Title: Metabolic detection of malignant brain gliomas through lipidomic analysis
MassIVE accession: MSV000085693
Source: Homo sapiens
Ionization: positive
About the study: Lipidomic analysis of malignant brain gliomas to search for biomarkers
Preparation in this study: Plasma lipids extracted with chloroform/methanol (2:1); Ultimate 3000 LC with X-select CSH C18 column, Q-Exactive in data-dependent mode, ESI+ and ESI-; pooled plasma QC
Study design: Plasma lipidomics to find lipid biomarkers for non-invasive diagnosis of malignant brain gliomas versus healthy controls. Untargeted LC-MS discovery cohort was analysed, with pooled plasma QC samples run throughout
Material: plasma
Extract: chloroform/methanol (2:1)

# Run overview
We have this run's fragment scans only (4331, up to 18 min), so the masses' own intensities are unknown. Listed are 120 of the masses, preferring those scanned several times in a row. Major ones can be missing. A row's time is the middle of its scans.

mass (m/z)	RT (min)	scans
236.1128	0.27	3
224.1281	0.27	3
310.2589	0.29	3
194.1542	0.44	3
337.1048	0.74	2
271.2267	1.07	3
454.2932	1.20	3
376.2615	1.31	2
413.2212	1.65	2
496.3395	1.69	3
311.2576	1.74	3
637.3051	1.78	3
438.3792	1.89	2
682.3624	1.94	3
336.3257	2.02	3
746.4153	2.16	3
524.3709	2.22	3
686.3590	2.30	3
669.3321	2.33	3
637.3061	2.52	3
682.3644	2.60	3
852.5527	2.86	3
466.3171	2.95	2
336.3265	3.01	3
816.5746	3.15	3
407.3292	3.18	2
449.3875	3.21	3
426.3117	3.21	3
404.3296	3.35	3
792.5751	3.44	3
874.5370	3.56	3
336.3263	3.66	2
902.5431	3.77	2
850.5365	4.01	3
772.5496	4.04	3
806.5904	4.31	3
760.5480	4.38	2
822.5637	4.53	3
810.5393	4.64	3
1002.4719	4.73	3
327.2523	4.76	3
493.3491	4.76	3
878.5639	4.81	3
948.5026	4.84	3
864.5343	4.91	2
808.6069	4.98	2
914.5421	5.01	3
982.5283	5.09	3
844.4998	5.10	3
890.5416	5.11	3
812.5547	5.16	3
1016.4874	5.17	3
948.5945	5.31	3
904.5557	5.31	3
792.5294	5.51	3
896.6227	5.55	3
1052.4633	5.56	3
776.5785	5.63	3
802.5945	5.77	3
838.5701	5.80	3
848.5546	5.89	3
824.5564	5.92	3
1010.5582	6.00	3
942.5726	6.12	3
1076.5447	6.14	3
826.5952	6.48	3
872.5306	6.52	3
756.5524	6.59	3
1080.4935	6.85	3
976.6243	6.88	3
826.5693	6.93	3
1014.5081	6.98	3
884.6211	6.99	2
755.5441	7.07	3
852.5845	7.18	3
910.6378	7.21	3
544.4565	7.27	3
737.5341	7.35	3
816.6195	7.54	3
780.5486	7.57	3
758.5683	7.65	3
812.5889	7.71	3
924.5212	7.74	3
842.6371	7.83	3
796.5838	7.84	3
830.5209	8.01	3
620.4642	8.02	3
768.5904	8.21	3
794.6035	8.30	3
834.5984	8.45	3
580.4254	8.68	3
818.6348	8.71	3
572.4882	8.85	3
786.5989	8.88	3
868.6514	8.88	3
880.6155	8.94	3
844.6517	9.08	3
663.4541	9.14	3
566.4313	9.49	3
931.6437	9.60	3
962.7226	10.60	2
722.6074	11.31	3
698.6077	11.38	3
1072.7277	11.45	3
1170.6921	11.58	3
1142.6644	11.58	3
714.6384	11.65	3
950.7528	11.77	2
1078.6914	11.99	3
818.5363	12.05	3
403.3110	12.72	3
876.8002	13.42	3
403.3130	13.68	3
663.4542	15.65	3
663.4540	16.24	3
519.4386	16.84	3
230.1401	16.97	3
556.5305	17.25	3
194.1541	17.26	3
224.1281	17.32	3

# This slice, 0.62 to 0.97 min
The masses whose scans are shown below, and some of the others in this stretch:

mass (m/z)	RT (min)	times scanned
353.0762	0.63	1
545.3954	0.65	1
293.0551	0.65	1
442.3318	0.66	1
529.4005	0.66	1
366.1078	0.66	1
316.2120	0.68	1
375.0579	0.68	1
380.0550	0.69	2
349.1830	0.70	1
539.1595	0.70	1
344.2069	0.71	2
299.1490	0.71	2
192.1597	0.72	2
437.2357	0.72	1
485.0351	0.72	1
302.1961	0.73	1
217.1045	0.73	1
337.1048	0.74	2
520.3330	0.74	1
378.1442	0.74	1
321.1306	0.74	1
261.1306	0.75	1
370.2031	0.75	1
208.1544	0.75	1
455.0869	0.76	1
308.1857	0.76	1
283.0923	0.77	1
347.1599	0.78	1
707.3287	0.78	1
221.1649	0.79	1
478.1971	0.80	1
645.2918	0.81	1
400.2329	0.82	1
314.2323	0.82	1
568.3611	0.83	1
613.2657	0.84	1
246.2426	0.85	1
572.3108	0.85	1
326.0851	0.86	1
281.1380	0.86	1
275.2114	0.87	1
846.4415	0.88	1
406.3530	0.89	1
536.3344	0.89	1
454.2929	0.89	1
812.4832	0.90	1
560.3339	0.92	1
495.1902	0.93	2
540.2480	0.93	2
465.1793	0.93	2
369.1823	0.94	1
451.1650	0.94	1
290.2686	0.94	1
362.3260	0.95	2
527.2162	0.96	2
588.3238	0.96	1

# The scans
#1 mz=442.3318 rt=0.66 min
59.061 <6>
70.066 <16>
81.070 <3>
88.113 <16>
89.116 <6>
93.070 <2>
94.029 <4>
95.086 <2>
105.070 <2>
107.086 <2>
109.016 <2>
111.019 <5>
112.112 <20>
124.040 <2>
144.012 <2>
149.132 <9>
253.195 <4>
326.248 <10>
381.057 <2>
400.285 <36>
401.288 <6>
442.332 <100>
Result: Mass differences fit C3H6 to 400.285. Candidate ion formulas, none certain: C28H44NO3+, score 0.56. If right, neutral C28H43NO3, [M+H]+. If C28H44NO3+: fragments: 400.285 C25H38NO3+, 112.112 C7H14N+, 70.066 C4H8N+. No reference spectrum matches.

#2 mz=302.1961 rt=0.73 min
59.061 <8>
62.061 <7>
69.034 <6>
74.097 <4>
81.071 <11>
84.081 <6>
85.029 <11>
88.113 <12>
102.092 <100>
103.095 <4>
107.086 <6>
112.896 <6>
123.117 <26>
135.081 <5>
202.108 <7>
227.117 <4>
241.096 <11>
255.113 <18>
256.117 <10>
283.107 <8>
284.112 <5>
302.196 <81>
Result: Assigned product ions: 123.117 C9H15+, 102.092 C5H12NO+, 88.113 C5H14N+, 85.029 C4H5O2+, 81.071 C6H9+, 62.061 C2H8NO+. Tentative composition C15H28NO5+.
Ranked candidates for C15H27NO5 [M+H]+: CC1(C)CC(OC(=O)CCC(=O)O)CC(C)(C)N1CCO (10%); something else (90%)

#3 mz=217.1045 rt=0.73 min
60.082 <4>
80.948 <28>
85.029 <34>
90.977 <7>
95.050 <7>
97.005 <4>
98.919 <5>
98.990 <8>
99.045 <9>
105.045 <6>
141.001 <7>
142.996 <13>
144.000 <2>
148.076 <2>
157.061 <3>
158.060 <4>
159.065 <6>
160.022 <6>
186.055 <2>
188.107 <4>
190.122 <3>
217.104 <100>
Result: Formula: undetermined. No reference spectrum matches.

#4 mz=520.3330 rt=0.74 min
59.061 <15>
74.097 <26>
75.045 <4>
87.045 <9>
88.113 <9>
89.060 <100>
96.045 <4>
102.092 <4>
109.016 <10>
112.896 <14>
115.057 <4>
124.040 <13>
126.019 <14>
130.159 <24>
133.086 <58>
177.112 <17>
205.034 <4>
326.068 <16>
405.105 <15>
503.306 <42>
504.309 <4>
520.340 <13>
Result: Mass differences fit NH3 to 503.306. Assigned product ions: 133.086 C6H13O3+, 89.060 C4H9O2+. Tentative composition C22H50NO12+. Likely class: Organooxygen compounds.

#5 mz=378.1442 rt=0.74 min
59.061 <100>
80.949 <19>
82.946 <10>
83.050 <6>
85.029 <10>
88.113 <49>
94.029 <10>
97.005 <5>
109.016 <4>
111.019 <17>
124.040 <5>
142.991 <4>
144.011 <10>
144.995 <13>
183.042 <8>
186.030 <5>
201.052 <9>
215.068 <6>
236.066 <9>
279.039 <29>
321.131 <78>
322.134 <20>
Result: Fragments with one fitting formula: 88.113 C5H14N+, 85.029 C4H5O2+, 59.061 C2H7N2+. Candidate ion formulas, none certain: C19H19F3N3O2+, score 0.17. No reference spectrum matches.

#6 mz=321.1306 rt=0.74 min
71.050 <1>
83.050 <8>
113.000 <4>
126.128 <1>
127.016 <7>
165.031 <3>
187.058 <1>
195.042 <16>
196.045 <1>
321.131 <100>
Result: C15H22NaO6+; most likely C15H22O6 as [M+Na]+. No structure assigned. Another ion of the same compound would help confirm this.

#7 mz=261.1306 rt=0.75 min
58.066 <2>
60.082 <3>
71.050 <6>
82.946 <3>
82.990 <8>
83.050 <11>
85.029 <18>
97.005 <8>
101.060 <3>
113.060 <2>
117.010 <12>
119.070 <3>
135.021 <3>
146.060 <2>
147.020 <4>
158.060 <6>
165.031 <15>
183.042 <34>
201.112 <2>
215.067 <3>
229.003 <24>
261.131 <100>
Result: Fragments with one fitting formula: 119.070 C5H11O3+, 60.082 C3H10N+, 58.066 C3H8N+. Formula: undetermined. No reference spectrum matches.

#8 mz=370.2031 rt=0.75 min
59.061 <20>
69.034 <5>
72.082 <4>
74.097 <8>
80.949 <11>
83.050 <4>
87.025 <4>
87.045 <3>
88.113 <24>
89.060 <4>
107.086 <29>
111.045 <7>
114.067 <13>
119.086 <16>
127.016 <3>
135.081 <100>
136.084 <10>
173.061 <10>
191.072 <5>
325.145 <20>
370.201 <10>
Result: Mass differences fit C2H7N to 325.145. Assigned ions: 135.081 C9H11O+, 107.086 C8H11+. Tentative composition C22H28NO4+.

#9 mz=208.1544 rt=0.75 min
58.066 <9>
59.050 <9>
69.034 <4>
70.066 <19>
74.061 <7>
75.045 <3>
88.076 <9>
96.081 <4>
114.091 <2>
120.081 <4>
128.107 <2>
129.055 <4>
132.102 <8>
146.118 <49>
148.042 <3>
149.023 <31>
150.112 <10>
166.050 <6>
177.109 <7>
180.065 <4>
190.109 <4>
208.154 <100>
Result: Assigned product ions: 146.118 C7H16NO2+, 70.066 C4H8N+. C9H22NO4+; most likely C9H21NO4 as [M+H]+. No structure assigned.

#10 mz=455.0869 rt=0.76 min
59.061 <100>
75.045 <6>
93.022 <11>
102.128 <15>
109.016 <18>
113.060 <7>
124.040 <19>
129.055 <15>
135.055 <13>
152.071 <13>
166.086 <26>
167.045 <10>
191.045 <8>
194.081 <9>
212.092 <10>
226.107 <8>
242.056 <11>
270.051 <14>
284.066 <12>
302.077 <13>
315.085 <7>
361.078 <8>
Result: Fragments with one fitting formula: 102.128 C6H16N+, 75.045 C3H7O2+, 59.061 C2H7N2+. Candidate ion formulas, none certain: C17H19N4O9S+, score 0.24. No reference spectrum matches.

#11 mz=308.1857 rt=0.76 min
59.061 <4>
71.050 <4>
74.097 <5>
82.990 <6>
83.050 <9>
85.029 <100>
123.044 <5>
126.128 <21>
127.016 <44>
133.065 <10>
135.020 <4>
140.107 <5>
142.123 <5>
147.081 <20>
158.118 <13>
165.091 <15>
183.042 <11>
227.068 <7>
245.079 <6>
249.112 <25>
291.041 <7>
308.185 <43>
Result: Mass differences fit C3H9N to 249.112. Assigned product ions: 249.112 C14H17O4+, 85.029 C4H5O2+. C17H26NO4+; most likely C17H25NO4 as [M+H]+. No structure assigned. Likely class: Fatty Acyls.

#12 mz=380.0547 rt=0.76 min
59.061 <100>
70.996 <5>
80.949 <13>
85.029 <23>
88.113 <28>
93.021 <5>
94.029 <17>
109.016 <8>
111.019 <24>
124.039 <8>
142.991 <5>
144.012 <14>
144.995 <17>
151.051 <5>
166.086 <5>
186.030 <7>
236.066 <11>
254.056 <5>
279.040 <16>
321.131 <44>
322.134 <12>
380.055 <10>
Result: Fragments with one fitting formula: 88.113 C5H14N+, 85.029 C4H5O2+, 59.061 C2H7N2+. Formula: undetermined. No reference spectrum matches.

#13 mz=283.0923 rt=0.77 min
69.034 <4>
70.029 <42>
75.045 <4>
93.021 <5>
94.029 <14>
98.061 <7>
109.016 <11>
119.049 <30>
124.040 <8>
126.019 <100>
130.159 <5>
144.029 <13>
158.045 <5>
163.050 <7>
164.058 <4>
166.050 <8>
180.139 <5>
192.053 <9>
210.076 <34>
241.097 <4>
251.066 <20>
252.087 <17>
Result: Mass differences fit CH4O to 251.066. Fragment formulas: 251.066 C11H11N2O5+, 210.076 C10H12NO4+, 126.019 C5H4NO3+, 119.049 C8H7O+, 94.029 C5H4NO+, 70.029 C3H4NO+. C12H15N2O6+; most likely C12H14N2O6 as [M+H]+. No structure assigned.

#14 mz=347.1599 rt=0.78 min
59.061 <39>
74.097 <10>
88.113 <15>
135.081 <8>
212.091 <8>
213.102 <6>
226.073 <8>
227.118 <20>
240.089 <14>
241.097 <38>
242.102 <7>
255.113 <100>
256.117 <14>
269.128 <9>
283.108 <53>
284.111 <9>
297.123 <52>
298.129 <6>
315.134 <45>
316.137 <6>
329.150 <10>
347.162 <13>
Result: Mass differences fit H2O to 329.150, CH4O to 315.134. C18H23N2O5+; most likely C18H22N2O5 as [M+H]+. No structure assigned. A better scan would help confirm this.

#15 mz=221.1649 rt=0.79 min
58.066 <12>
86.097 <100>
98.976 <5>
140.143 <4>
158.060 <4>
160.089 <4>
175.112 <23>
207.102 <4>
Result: Peaks explained: 175.112 C12H15O+, 140.143 C9H18N+, 86.097 C5H12N+, 58.066 C3H8N+. [M+H]+ of C13H20N2O; best candidate, uncertain: prilocaine, CCCNC(C)C(=O)Nc1ccccc1C. Likely class: Carboxylic acids and derivatives.
Ranked candidates for C13H20N2O [M+H]+: prilocaine, CCCNC(C)C(=O)Nc1ccccc1C (65%); 2-(diethylamino)-N-(2-methylphenyl)acetamide, CCN(CC)CC(=O)Nc1ccccc1C (6%); 2-(ethylamino)-2-methyl-N-(2-methylphenyl)propanamide, CCNC(C)(C)C(=O)Nc1ccccc1C (4%); something else (25%)

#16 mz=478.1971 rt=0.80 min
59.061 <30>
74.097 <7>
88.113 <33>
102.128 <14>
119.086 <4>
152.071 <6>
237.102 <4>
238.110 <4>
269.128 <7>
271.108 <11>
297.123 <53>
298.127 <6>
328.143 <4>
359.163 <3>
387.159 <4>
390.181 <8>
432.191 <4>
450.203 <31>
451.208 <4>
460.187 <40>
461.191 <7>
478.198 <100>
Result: Mass differences fit H2O to 460.187, CO to 450.203. Candidate ion formulas, none certain: C26H28N3O6+, score 0.66. If right, neutral C26H27N3O6, [M+H]+. If C26H28N3O6+: peaks explained: 460.187 C26H26N3O5+, 450.203 C25H28N3O5+, 297.123 C17H17N2O3+, 88.113 C5H14N+. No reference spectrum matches.

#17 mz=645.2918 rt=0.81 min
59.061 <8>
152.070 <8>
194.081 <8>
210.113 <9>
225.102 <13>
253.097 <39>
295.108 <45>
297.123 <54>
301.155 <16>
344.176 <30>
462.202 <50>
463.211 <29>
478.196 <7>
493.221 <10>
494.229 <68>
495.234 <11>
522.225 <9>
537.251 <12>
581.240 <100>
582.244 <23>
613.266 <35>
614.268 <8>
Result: Mass differences fit CH4O to 613.266. Fragments: 581.240 C33H33N4O6+, 494.229 C27H32N3O6+. C35H41N4O8+; most likely C35H40N4O8 as [M+H]+. No structure assigned.
Ranked candidates for C35H40N4O8 [M+H]+: C=CC1=C(C)C(=C(OC)c2[nH]c(C(OC)c3[nH]c(C=C4NC(=O)C(C)=C4C=C)c(C)c3CCC(=O)O)c(CCC(=O)O)c2C)NC1=O (19%); something else (81%)

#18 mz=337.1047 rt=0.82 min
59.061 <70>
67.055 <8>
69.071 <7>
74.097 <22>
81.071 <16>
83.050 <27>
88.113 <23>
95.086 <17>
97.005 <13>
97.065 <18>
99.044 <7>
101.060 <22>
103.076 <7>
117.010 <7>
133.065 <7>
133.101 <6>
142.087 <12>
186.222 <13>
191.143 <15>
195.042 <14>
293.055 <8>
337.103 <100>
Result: Elutes with scan 6, and the two masses fit one molecule, C15H22O6, as [M+Na]+ there and [M+K]+ here. Going by this scan only: Tentative composition C18H18NaO5+. This spectrum alone may not be enough to confirm it.

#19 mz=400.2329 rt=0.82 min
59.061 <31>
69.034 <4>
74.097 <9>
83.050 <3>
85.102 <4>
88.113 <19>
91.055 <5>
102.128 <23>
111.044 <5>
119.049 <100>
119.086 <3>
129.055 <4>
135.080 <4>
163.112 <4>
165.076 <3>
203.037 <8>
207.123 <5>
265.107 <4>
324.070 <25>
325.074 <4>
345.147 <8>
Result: Assigned ions: 207.123 C9H19O5+, 119.049 C8H7O+, 111.044 C6H7O2+, 91.055 C7H7+. Tentative composition C20H34NO7+.

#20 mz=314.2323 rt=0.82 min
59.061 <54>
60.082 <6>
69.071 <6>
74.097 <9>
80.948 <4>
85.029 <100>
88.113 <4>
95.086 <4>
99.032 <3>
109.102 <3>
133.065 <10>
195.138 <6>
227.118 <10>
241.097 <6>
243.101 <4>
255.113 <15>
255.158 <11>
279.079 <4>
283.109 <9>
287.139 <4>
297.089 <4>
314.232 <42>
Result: Fragments: 255.158 C14H23O4+, 85.029 C4H5O2+. Level 3: CAR 10:1 | C17H31NO4 | [M+H]+.

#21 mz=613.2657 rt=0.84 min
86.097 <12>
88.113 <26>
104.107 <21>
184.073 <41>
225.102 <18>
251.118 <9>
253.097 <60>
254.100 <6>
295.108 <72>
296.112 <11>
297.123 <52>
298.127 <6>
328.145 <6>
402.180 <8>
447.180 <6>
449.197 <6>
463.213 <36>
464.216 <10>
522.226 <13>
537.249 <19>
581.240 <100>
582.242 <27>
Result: Mass differences fit CH4O to 581.240. Fragments with one fitting formula: 104.107 C5H14NO+, 88.113 C5H14N+, 86.097 C5H12N+. Often a marker: 104.107 (choline); isomers are possible. Formula: undetermined. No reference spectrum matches.

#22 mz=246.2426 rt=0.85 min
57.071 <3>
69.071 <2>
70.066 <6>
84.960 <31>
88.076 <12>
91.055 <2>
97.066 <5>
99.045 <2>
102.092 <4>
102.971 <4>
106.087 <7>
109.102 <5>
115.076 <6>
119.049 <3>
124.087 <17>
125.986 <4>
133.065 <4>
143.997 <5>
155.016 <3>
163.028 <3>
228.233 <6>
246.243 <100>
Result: Mass differences fit H2O to 228.233. Tentative composition C14H32NO2+.

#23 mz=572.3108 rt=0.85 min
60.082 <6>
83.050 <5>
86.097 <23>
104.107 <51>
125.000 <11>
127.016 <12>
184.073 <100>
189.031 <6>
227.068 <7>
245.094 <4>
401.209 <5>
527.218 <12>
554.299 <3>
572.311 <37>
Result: Fragments with one fitting formula: 104.107 C5H14NO+, 86.097 C5H12N+, 60.082 C3H10N+. Often a marker: 104.107 (choline); isomers are possible. Formula: undetermined. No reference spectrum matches.

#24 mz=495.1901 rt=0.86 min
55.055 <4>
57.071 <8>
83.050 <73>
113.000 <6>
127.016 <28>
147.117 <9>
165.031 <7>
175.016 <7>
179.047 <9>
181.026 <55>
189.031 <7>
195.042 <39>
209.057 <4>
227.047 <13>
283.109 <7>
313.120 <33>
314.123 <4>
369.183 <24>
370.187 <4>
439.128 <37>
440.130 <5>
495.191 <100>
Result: Mass differences fit C4H8 to 439.128. Fragments with one fitting formula: 147.117 C11H15+, 57.071 C4H9+, 55.055 C4H7+. Candidate ion formulas, none certain: C21H37O9P2+, score 0.28. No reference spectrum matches.

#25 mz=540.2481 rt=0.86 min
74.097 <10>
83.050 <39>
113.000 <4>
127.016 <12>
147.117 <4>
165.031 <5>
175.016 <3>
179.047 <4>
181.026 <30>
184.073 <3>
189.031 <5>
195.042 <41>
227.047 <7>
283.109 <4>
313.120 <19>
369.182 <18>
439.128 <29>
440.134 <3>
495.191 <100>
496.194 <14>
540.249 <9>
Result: Mass differences fit C2H7N to 495.191. Fragments with one fitting formula: 74.097 C4H12N+. Formula: undetermined. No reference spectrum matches.

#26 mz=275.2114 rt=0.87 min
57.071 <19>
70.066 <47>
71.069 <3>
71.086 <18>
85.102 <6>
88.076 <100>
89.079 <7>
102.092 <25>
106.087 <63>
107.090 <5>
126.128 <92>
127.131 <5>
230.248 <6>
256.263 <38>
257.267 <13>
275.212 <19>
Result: Peaks explained: 126.128 C8H16N+, 88.076 C4H10NO+. [M+H]+ of C17H26N2O; a weak lead is Ropivacaine, CCCN1CCCCC1C(=O)Nc1c(C)cccc1C or something close to it.
Ranked candidates for C17H26N2O [M+H]+: Ropivacaine, CCCN1CCCCC1C(=O)Nc1c(C)cccc1C (44%); something else (56%)

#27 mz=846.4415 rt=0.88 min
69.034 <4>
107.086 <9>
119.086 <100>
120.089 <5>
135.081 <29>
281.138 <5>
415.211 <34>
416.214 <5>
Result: Fragments with one fitting formula: 119.086 C9H11+, 107.086 C8H11+. Formula: undetermined. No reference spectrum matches.

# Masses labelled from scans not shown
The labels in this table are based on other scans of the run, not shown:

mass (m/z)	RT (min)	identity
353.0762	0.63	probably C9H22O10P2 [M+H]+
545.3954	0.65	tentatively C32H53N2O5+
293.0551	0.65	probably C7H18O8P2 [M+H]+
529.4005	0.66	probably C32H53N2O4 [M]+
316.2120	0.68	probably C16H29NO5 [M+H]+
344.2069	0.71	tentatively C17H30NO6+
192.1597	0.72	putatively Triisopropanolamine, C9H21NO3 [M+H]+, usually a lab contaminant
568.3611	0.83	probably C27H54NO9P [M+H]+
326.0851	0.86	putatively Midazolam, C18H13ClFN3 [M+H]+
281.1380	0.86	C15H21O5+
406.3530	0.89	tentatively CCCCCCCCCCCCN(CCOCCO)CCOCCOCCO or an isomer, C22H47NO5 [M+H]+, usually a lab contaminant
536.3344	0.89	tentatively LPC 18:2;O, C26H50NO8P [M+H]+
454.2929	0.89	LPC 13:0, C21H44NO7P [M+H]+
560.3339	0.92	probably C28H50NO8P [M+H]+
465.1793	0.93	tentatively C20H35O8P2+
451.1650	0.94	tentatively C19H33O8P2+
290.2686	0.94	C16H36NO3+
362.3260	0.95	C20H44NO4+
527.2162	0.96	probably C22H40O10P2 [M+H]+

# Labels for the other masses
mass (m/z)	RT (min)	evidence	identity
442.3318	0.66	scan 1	unassigned
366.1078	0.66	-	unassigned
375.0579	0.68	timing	probably [M+Na]+ of the molecule that gives 353.0762 (C9H22O10P2)
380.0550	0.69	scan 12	unassigned
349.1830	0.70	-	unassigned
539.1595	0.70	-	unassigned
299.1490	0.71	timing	probably [M+H]+ of the molecule that gives 321.1306 (C15H22O6)
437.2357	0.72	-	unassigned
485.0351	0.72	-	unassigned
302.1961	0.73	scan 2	tentatively C15H28NO5+
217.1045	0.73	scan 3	unassigned
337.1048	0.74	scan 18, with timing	tentatively C18H18NaO5+, though it may just be [M+K]+ of the molecule that gives 321.1306 (C15H22O6)
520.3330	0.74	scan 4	tentatively C22H50NO12+
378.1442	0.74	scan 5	unassigned
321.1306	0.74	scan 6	probably C15H22O6 [M+Na]+
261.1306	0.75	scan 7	unassigned
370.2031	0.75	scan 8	tentatively C22H28NO4+
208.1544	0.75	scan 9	probably C9H21NO4 [M+H]+
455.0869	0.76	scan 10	unassigned
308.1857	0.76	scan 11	probably C17H25NO4 [M+H]+
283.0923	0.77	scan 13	probably C12H14N2O6 [M+H]+
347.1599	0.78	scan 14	probably C18H22N2O5 [M+H]+
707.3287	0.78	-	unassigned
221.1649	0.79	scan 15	tentatively prilocaine, C13H20N2O [M+H]+
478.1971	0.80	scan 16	unassigned
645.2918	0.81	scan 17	probably C35H40N4O8 [M+H]+
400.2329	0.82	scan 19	tentatively C20H34NO7+
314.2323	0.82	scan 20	CAR 10:1, C17H31NO4 [M+H]+
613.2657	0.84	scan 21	unassigned
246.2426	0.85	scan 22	tentatively C14H32NO2+
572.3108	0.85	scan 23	unassigned
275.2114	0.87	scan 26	tentatively Ropivacaine or an isomer, C17H26N2O [M+H]+
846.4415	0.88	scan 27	unassigned
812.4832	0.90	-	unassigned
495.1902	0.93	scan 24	unassigned
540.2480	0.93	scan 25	unassigned
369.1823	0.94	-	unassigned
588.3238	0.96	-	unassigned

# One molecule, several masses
- At 0.63 min, 2 masses probably come from one molecule, C9H22O10P2: 353.0762 [M+H]+ and 375.0579 [M+Na]+.
- At 0.74 min, 2 masses probably come from one molecule, C15H22O6: 321.1306 [M+Na]+ and 299.1490 [M+H]+.